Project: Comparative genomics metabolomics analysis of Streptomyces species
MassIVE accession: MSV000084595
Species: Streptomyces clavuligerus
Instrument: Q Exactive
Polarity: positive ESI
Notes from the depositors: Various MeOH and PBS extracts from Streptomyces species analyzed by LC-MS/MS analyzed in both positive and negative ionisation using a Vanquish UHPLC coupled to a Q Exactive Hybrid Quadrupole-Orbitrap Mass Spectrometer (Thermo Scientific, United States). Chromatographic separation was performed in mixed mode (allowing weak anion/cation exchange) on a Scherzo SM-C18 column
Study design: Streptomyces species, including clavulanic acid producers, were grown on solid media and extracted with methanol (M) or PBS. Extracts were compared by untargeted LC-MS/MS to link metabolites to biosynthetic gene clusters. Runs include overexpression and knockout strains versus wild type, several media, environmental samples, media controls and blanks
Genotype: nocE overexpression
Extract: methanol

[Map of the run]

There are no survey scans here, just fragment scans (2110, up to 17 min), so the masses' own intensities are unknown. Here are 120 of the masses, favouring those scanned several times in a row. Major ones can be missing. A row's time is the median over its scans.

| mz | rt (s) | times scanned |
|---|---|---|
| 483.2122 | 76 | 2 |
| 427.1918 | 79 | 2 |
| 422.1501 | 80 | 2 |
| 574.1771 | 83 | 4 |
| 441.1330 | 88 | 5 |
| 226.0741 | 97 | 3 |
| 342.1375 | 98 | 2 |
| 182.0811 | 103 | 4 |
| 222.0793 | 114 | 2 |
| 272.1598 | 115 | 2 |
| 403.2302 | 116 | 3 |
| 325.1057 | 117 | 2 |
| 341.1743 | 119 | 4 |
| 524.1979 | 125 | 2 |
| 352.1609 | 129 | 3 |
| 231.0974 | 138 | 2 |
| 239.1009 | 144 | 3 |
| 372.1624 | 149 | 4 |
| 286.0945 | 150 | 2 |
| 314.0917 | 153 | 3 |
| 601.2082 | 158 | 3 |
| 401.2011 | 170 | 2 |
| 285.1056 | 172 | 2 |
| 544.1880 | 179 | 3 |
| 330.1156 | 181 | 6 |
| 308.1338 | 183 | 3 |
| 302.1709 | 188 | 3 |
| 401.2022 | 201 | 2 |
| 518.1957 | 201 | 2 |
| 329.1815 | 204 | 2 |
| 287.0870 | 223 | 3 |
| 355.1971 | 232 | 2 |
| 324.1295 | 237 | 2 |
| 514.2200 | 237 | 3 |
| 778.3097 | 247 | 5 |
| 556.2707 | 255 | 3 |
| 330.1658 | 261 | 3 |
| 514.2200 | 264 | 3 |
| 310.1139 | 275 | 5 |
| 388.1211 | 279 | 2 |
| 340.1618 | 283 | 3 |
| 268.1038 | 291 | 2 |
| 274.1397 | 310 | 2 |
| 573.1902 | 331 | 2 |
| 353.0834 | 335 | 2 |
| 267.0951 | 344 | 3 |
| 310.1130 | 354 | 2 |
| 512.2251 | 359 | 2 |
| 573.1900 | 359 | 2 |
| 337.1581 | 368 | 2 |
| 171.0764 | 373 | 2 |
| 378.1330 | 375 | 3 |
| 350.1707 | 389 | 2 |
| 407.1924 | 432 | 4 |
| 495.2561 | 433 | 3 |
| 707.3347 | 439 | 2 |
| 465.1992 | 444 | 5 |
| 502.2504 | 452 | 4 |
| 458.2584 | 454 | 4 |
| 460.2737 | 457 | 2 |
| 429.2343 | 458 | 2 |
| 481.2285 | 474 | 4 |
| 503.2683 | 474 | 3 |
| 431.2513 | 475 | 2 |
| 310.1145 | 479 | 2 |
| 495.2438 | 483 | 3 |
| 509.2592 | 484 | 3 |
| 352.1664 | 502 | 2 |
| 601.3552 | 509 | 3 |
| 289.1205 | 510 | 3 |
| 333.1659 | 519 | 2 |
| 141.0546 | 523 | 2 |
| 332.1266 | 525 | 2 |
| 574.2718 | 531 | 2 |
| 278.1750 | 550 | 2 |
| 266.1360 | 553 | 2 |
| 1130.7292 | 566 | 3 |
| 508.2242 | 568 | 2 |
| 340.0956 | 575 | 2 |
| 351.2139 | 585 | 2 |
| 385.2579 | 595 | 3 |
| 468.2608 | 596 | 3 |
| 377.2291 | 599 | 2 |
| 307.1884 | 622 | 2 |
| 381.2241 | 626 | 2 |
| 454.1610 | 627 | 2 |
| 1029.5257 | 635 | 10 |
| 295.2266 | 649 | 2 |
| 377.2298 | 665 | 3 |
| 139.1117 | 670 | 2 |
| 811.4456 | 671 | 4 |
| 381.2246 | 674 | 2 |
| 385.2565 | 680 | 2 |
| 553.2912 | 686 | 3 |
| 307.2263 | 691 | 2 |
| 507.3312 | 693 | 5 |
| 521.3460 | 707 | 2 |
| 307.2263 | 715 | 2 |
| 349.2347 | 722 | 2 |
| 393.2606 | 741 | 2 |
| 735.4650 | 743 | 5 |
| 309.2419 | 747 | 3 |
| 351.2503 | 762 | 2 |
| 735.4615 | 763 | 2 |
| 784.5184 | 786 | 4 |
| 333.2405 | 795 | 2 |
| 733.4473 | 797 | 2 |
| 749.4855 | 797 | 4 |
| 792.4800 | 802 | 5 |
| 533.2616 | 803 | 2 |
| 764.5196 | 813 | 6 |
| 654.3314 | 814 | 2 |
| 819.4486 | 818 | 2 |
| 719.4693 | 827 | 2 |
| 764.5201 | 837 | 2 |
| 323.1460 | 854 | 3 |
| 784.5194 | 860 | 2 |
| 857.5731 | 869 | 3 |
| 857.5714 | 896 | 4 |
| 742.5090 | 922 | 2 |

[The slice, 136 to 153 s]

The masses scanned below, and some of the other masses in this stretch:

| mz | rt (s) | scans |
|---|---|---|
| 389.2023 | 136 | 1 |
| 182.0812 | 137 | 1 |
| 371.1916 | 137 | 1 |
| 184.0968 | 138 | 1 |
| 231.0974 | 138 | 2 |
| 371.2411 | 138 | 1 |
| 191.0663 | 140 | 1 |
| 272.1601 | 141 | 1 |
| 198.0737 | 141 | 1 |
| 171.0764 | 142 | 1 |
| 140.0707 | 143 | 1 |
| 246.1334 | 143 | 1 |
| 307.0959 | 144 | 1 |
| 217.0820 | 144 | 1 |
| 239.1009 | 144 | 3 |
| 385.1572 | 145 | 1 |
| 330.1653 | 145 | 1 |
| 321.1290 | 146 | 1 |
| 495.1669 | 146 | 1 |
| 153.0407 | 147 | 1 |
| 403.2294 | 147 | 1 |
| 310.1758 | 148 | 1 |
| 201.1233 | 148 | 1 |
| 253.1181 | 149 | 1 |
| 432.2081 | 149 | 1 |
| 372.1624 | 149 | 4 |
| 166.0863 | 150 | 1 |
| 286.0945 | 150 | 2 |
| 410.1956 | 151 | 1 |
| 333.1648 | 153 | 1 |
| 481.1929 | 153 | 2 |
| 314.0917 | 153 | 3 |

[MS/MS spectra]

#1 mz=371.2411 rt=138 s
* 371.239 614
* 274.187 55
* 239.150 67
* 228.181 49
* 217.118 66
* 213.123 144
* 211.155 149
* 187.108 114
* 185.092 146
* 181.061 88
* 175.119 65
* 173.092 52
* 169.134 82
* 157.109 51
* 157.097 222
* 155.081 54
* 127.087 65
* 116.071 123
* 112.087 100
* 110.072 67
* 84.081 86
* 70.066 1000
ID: C16H31N6O4+; most likely C16H30N6O4 as [M+H]+. No structure assigned. Estimated probability 0.96.
Peak formulas, by exact mass: 70.066: C4H8N+; 84.081: C5H10N+; 110.072: C5H8N3+; 112.087: C5H10N3+; 116.071: C5H10NO2+; 127.087: C6H11N2O+; 155.081: C7H11N2O2+; 157.097: C7H13N2O2+; 157.109: C6H13N4O+; 169.134: C9H17N2O+; 173.092: C7H13N2O3+ (C9H18N4O lost); 175.119: C6H15N4O2+ (C10H16N2O2 lost); 181.061: C8H9N2O3+ (C8H22N4O lost); 185.092: C8H13N2O3+ (C8H18N4O lost); 187.108: C8H15N2O3+ (C8H16N4O lost); 211.155: C10H19N4O+ (C6H12N2O3 lost); 213.123: C10H17N2O3+ (C6H14N4O lost); 217.118: C9H17N2O4+ (C7H14N4 lost); 239.150: C11H19N4O2+ (C5H12N2O2 lost); 371.239: C16H31N6O4+ precursor

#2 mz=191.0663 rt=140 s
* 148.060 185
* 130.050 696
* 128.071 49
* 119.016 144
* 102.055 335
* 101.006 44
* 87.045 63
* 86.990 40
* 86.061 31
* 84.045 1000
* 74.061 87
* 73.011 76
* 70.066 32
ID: C6H11N2O5+; most likely C6H10N2O5 as [M+H]+. No structure assigned. Estimated probability 1.00. Class: Carboxylic acids and derivatives.
Peak formulas, by exact mass: 74.061: C3H8NO+ (C3H3NO4 lost); 84.045: C4H6NO+ (C2H5NO4 lost); 87.045: C4H7O2+ (C2H4N2O3 lost); 102.055: C4H8NO2+ (C2H3NO3 lost); 130.050: C5H8NO3+ (CH3NO2 lost); 148.060: C5H10NO4+ (HNCO lost)
Ranked candidates for C6H10N2O5 [M+H]+: N-carbamyl-glutamine, NC(=O)NC(CCC(=O)O)C(=O)O, p=44%; 2-amino-5-carbamoyloxy-5-oxopentanoic acid, NC(=O)OC(=O)CCC(N)C(=O)O, p=4%; something else, p=52%

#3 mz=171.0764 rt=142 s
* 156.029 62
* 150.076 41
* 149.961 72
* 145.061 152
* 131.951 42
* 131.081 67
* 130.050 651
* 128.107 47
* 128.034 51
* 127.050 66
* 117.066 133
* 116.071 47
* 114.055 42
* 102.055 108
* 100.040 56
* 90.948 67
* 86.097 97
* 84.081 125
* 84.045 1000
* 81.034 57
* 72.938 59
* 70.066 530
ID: The ion is C7H11N2O3+. Estimated probability 0.99.
Peak formulas, by exact mass: 70.066: C4H8N+ (C3H3NO3 lost); 81.034: C5H5O+ (C2H6N2O2 lost); 84.045: C4H6NO+ (C3H5NO2 lost); 84.081: C5H10N+ (C2HNO3 lost); 100.040: C4H6NO2+ (C3H5NO lost); 102.055: C4H8NO2+ (C3H3NO lost); 114.055: C5H8NO2+ (C2H3NO lost); 116.071: C5H10NO2+ (C2HNO lost); 117.066: C4H9N2O2+ (C3H2O lost); 127.050: C5H7N2O2+ (C2H4O lost); 128.034: C5H6NO3+ (C2H5N lost); 130.050: C5H8NO3+ (C2H3N lost); 145.061: C5H9N2O3+ (C2H2 lost)

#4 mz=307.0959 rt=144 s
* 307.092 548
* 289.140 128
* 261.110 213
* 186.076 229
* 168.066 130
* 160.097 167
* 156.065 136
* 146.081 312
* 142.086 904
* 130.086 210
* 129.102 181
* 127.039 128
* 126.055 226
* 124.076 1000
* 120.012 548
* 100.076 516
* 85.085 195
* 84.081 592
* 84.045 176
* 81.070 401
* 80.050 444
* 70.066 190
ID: Ranked ion formulas (unconfirmed): C11H19N2O6S+, score 0.62. If right, neutral C11H18N2O6S, [M+H]+. Under C11H19N2O6S+: peaks explained: 261.110 C10H17N2O6+, 186.076 C8H12NO4+, 168.066 C8H10NO3+, 160.097 C7H14NO3+, 156.065 C7H10NO3+, 146.081 C6H12NO3+, 142.086 C7H12NO2+, 130.086 C6H12NO2+, 129.102 C6H13N2O+, 127.039 C6H7O3+, 126.055 C6H8NO2+, 124.076 C7H10NO+, 120.012 C3H6NO2S+, 100.076 C5H10NO+, 84.081 C5H10N+, 84.045 C4H6NO+, 81.070 C6H9+, 80.050 C5H6N+, 70.066 C4H8N+.

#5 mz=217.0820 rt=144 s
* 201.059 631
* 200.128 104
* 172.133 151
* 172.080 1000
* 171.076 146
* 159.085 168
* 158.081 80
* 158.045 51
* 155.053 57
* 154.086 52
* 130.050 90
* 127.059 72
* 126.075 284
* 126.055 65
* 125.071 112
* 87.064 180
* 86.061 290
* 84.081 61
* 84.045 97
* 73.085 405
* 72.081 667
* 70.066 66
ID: The ion is C8H13N2O5+. A better scan would help confirm this. Some main peaks are unassigned, so the spectrum may be mixed.

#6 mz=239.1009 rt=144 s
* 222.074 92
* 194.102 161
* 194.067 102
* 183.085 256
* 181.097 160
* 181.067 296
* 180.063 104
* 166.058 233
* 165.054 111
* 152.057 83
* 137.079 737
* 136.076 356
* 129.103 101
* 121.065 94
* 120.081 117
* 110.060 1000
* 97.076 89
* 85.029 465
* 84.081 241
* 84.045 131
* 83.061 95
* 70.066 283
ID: Low-mass fragments fit 136.076 C8H10NO+, 129.103 C6H13N2O+, 121.065 C8H9O+, 120.081 C8H10N+, 110.060 C6H8NO+, 97.076 C5H9N2+, 85.029 C4H5O2+, 84.081 C5H10N+, 84.045 C4H6NO+, 83.061 C4H7N2+. Often a marker: 136.076 (tyrosine immonium), 84.081 (lysine or pipecolate immonium); isomers are possible.

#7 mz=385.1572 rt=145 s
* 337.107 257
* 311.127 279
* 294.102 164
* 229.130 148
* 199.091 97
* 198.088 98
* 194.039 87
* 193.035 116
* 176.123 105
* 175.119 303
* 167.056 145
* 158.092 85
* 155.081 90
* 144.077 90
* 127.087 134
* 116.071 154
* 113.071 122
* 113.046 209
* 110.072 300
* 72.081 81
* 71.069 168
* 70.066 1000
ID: Low-mass fragments fit 167.056 C6H7N4O2+, 155.081 C7H11N2O2+, 144.077 C5H10N3O2+, 127.087 C6H11N2O+, 116.071 C5H10NO2+, 113.071 C5H9N2O+, 110.072 C5H8N3+, 72.081 C4H10N+. Often a marker: 110.072 (histidine immonium); isomers are possible.

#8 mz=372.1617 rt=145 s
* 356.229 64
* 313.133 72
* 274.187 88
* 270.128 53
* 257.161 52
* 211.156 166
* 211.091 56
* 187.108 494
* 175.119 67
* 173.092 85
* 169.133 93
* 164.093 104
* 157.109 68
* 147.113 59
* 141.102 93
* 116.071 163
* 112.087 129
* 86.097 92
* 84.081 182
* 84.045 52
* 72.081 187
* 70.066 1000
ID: Low-mass fragments fit 173.092 C7H13N2O3+, 164.093 C7H10N5+, 157.109 C6H13N4O+, 147.113 C6H15N2O2+, 141.102 C7H13N2O+, 116.071 C5H10NO2+, 112.087 C5H10N3+, 86.097 C5H12N+, 84.081 C5H10N+, 84.045 C4H6NO+. Often a marker: 84.081 (lysine or pipecolate immonium); isomers are possible.

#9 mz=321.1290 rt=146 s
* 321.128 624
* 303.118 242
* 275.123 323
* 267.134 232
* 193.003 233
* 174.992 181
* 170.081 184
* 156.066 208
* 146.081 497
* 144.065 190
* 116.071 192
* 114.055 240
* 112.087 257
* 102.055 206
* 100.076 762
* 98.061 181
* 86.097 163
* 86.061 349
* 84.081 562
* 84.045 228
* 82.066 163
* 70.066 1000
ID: Mass differences fit H2O to 303.118. Low-mass fragments fit 156.066 C7H10NO3+, 146.081 C6H12NO3+, 144.065 C6H10NO3+, 116.071 C5H10NO2+, 114.055 C5H8NO2+, 112.087 C5H10N3+, 102.055 C4H8NO2+, 100.076 C5H10NO+, 98.061 C5H8NO+, 86.097 C5H12N+, 86.061 C4H8NO+, 84.081 C5H10N+, 84.045 C4H6NO+, 82.066 C5H8N+. Often a marker: 86.097 (leucine or isoleucine immonium), 84.081 (lysine or pipecolate immonium), 84.045 (glutamate or glutamine fragment); isomers are possible.

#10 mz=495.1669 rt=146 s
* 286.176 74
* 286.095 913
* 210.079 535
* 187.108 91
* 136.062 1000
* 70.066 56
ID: Low-mass fragments fit 136.062 C5H6N5+, 70.066 C4H8N+. Often a marker: 136.062 (protonated adenine); isomers are possible.

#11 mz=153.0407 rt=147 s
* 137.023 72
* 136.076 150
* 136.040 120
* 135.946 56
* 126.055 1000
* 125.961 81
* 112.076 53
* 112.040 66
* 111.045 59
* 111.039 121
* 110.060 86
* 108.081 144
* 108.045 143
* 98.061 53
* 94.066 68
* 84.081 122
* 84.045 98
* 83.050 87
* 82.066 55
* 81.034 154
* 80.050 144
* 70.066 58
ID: Best ion formula, uncertain: C5H5N4O2+. A better scan would help confirm this. Some main peaks are unassigned, so the spectrum may be mixed.

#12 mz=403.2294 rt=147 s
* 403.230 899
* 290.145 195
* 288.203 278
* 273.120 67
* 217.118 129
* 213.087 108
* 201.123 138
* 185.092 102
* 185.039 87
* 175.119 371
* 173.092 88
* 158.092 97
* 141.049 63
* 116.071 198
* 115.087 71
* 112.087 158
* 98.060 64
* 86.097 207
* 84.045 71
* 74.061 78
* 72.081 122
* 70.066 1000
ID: C16H31N6O6+; most likely C16H30N6O6 as [M+H]+. No structure assigned. Estimated probability 0.81. Class: Polypeptides. A better scan would help confirm this.
Peak formulas, by exact mass: 70.066: C4H8N+; 72.081: C4H10N+; 74.061: C3H8NO+; 84.045: C4H6NO+; 86.097: C5H12N+; 98.060: C5H8NO+; 112.087: C5H10N3+; 115.087: C5H11N2O+; 116.071: C5H10NO2+; 158.092: C6H12N3O2+; 173.092: C7H13N2O3+; 175.119: C6H15N4O2+; 185.092: C8H13N2O3+; 201.123: C9H17N2O3+; 213.087: C9H13N2O4+ (C7H18N4O2 lost); 217.118: C9H17N2O4+ (C7H14N4O2 lost); 273.120: C10H17N4O5+ (C6H14N2O lost); 288.203: C12H26N5O3+ (C4H5NO3 lost); 403.230: C16H31N6O6+ precursor
Ranked candidates for C16H30N6O6 [M+H]+: aspartylleucylarginine, CC(C)CC(NC(=O)C(N)CC(=O)O)C(=O)NC(CCCN=C(N)N)C(=O)O, p=24%; Asp-Ile-Arg, CCC(C)C(NC(=O)C(N)CC(=O)O)C(=O)NC(CCCN=C(N)N)C(=O)O, p=8%; something else, p=68%

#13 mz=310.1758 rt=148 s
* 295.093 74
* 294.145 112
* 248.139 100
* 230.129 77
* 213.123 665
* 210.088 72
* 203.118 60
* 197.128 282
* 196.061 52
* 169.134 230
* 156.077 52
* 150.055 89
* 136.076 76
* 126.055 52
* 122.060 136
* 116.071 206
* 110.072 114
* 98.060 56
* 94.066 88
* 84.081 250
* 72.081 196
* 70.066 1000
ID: C15H24N3O4+; most likely C15H23N3O4 as [M+H]+. No structure assigned. Estimated probability 0.98.
Peak formulas, by exact mass: 70.066: C4H8N+; 72.081: C4H10N+; 84.081: C5H10N+; 94.066: C6H8N+; 98.060: C5H8NO+; 110.072: C5H8N3+; 116.071: C5H10NO2+ (C10H14N2O2 lost); 122.060: C7H8NO+ (C8H16N2O3 lost); 126.055: C6H8NO2+ (C9H16N2O2 lost); 136.076: C8H10NO+ (C7H14N2O3 lost); 150.055: C8H8NO2+ (C7H16N2O2 lost); 156.077: C6H10N3O2+ (C9H14O2 lost); 169.134: C9H17N2O+ (C6H7NO3 lost); 196.061: C9H10NO4+ (C6H14N2 lost); 197.128: C10H17N2O2+ (C5H7NO2 lost); 203.118: C12H15N2O+ (C3H9NO3 lost); 210.088: C9H12N3O3+ (C6H12O lost); 213.123: C10H17N2O3+ (C5H7NO lost); 230.129: C13H16N3O+; 248.139: C13H18N3O2+ (C2H6O2 lost); 294.145: C14H20N3O4+ (CH4 lost)

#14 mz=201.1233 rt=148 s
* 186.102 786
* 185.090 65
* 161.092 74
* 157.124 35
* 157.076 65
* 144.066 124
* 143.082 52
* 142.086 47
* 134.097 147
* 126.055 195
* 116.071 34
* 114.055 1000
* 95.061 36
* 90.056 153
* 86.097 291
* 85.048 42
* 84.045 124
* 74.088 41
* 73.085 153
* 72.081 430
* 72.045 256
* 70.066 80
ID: Best ion formula, uncertain: C9H17N2O3+. Estimated probability 0.89.
Peak formulas, by exact mass: 70.066: C4H8N+ (C5H9NO3 lost); 72.045: C3H6NO+ (C6H11NO2 lost); 72.081: C4H10N+ (C5H7NO3 lost); 84.045: C4H6NO+ (C5H11NO2 lost); 86.097: C5H12N+ (C4H5NO3 lost); 90.056: C3H8NO2+ (C6H9NO lost); 114.055: C5H8NO2+ (C4H9NO lost); 126.055: C6H8NO2+ (C3H9NO lost); 142.086: C7H12NO2+ (C2H5NO lost); 143.082: C6H11N2O2+ (C3H6O lost); 144.066: C6H10NO3+ (C3H7N lost); 161.092: C6H13N2O3+ (C3H4 lost)

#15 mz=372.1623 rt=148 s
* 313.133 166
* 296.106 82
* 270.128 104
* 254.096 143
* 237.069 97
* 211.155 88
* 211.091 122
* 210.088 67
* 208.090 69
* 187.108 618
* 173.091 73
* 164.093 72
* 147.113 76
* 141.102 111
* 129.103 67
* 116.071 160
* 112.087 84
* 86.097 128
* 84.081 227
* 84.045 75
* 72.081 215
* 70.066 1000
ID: Low-mass fragments fit 164.093 C7H10N5+, 147.113 C6H15N2O2+, 141.102 C7H13N2O+, 129.103 C6H13N2O+, 116.071 C5H10NO2+, 112.087 C5H10N3+, 86.097 C5H12N+, 84.081 C5H10N+, 84.045 C4H6NO+, 72.081 C4H10N+. Often a marker: 84.081 (lysine or pipecolate immonium); isomers are possible.

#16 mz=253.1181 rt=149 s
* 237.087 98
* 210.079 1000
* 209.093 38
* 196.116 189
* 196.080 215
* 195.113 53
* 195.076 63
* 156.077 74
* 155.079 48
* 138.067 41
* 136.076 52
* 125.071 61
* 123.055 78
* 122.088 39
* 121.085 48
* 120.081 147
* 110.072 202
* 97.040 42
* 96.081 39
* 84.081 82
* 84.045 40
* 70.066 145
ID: Best ion formula, uncertain: C12H17N2O4+. This ion alone may not settle the call. Some main peaks are unassigned, so the spectrum may be mixed.

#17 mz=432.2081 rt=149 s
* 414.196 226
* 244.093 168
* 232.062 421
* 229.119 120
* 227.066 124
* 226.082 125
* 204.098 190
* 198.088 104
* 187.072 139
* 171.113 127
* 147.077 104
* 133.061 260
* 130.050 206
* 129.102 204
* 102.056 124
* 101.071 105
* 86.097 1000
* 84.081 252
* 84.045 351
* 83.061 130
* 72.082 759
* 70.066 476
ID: Low-mass fragments fit 171.113 C8H15N2O2+, 147.077 C5H11N2O3+, 130.050 C5H8NO3+, 129.102 C6H13N2O+, 102.056 C4H8NO2+, 101.071 C4H9N2O+, 86.097 C5H12N+, 84.081 C5H10N+, 84.045 C4H6NO+, 83.061 C4H7N2+, 70.066 C4H8N+. Often a marker: 86.097 (leucine or isoleucine immonium), 84.081 (lysine or pipecolate immonium), 84.045 (glutamate or glutamine fragment); isomers are possible.

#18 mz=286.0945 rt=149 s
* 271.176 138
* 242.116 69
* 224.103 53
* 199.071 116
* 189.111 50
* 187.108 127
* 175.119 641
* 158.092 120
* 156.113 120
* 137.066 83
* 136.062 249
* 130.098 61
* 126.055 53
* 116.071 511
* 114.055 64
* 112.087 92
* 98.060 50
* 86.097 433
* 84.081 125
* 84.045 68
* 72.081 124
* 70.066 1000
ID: C10H13FN5O4+; most likely C10H12FN5O4 as [M+H]+. No structure assigned. A better scan would help confirm this. Estimated probability 0.88.
Peak formulas, by exact mass: 70.066: C4H8N+; 72.081: C4H10N+; 84.045: C4H6NO+; 84.081: C5H10N+; 98.060: C5H8NO+ (C5H5FN4O3 lost); 112.087: C5H10N3+ (C5H3FN2O4 lost); 114.055: C5H8NO2+ (C5H5FN4O2 lost); 116.071: C5H10NO2+ (C5H3FN4O2 lost); 126.055: C6H8NO2+ (C4H5FN4O2 lost); 136.062: C5H6N5+ (C5H7FO4 lost); 158.092: C6H12N3O2+ (C4HFN2O2 lost); 199.071: C8H11N2O4+ (C2H2FN3 lost)
Ranked candidates for C10H12FN5O4 [M+H]+: Nc1ncnc2c1ncn2C1OC(F)(CO)C(O)C1O, p=6%; Nc1ncnc2c1ncn2C1OC(COF)C(O)C1O, p=5%; Nc1ncnc2c1ncn2C1OC(CO)C(OF)C1O, p=4%; Nc1ncnc2c1ncn2C1OC(C(O)F)C(O)C1O, p=4%; something else, p=81%

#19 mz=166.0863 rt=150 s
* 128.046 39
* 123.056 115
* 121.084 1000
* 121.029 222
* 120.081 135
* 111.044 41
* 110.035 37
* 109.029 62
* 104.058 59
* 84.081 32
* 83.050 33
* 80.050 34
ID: The ion is C9H12NO2+. Some main peaks are unassigned, so the spectrum may be mixed.

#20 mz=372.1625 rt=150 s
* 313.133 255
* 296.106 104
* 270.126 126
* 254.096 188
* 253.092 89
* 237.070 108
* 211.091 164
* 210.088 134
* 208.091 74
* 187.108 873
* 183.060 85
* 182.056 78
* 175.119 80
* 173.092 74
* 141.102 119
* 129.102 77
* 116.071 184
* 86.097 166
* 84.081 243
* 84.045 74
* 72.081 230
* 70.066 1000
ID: Low-mass fragments fit 141.102 C7H13N2O+, 129.102 C6H13N2O+, 116.071 C5H10NO2+, 86.097 C5H12N+, 84.081 C5H10N+, 84.045 C4H6NO+, 72.081 C4H10N+, 70.066 C4H8N+. Often a marker: 86.097 (leucine or isoleucine immonium), 84.081 (lysine or pipecolate immonium), 70.066 (proline immonium); isomers are possible.

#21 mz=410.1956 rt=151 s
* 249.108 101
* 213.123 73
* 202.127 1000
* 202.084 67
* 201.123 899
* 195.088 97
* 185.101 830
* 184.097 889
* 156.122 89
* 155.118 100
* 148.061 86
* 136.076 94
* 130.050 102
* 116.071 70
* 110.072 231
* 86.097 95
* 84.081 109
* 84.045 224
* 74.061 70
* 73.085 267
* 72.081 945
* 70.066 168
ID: Low-mass fragments fit 148.061 C5H10NO4+, 136.076 C8H10NO+, 116.071 C5H10NO2+, 110.072 C5H8N3+, 86.097 C5H12N+, 84.081 C5H10N+, 84.045 C4H6NO+, 74.061 C3H8NO+, 72.081 C4H10N+. Often a marker: 110.072 (histidine immonium), 84.045 (glutamate or glutamine fragment); isomers are possible. Ranked ion formulas (unconfirmed): C16H32N3O7S+, score 0.08.

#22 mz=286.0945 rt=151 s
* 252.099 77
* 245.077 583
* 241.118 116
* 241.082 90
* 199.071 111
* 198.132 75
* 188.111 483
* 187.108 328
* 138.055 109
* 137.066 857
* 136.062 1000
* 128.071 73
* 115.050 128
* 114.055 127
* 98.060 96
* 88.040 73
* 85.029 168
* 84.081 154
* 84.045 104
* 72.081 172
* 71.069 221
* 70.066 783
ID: Low-mass fragments fit 138.055 C7H8NO2+, 136.062 C5H6N5+, 128.071 C6H10NO2+, 115.050 C4H7N2O2+, 114.055 C5H8NO2+, 98.060 C5H8NO+, 88.040 C3H6NO2+, 85.029 C4H5O2+, 84.081 C5H10N+, 84.045 C4H6NO+, 72.081 C4H10N+. Often a marker: 136.062 (protonated adenine), 84.081 (lysine or pipecolate immonium); isomers are possible.

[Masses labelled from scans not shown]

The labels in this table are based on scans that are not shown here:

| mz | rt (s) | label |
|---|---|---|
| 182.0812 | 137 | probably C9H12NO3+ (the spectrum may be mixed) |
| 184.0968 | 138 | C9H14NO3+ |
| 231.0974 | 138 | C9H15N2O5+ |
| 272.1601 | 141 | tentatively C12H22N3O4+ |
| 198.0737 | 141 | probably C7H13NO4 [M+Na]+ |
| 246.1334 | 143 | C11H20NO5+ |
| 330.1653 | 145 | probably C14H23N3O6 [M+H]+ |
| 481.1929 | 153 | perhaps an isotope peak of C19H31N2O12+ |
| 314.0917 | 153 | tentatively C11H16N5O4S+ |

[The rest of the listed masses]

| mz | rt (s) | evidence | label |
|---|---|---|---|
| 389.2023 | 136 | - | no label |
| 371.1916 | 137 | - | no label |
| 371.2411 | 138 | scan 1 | probably C16H30N6O4 [M+H]+ |
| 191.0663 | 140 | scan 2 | probably C6H10N2O5 [M+H]+ |
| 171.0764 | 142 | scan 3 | C7H11N2O3+ |
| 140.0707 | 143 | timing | probably [M+H-2H2O]+ of the molecule that gives 198.0737 (C7H13NO4) |
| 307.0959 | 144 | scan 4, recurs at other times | no label (perhaps background, or a peak's tail) |
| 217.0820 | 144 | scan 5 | probably C8H13N2O5+ (the spectrum may be mixed) |
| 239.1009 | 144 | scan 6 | no label |
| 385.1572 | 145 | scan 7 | no label |
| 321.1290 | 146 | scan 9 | no label |
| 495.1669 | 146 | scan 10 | no label |
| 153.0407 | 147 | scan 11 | tentatively C5H5N4O2+ (the spectrum may be mixed) |
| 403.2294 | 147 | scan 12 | probably C16H30N6O6 [M+H]+ |
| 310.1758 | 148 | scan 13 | probably C15H23N3O4 [M+H]+ |
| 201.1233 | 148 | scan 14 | tentatively C9H17N2O3+ |
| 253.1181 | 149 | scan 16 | tentatively C12H17N2O4+ (the spectrum may be mixed) |
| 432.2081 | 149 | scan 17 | no label |
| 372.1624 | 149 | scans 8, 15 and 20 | no label |
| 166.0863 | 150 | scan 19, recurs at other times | probably C9H12NO2+ (the spectrum may be mixed) (perhaps background, or a peak's tail) |
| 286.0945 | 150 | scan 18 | probably C10H12FN5O4 [M+H]+ |
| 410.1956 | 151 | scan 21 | no label |
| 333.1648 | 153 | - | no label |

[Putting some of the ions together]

- At 141 s, 2 masses probably come from one molecule, C7H13NO4: 198.0737 [M+Na]+ and 140.0707 [M+H-2H2O]+.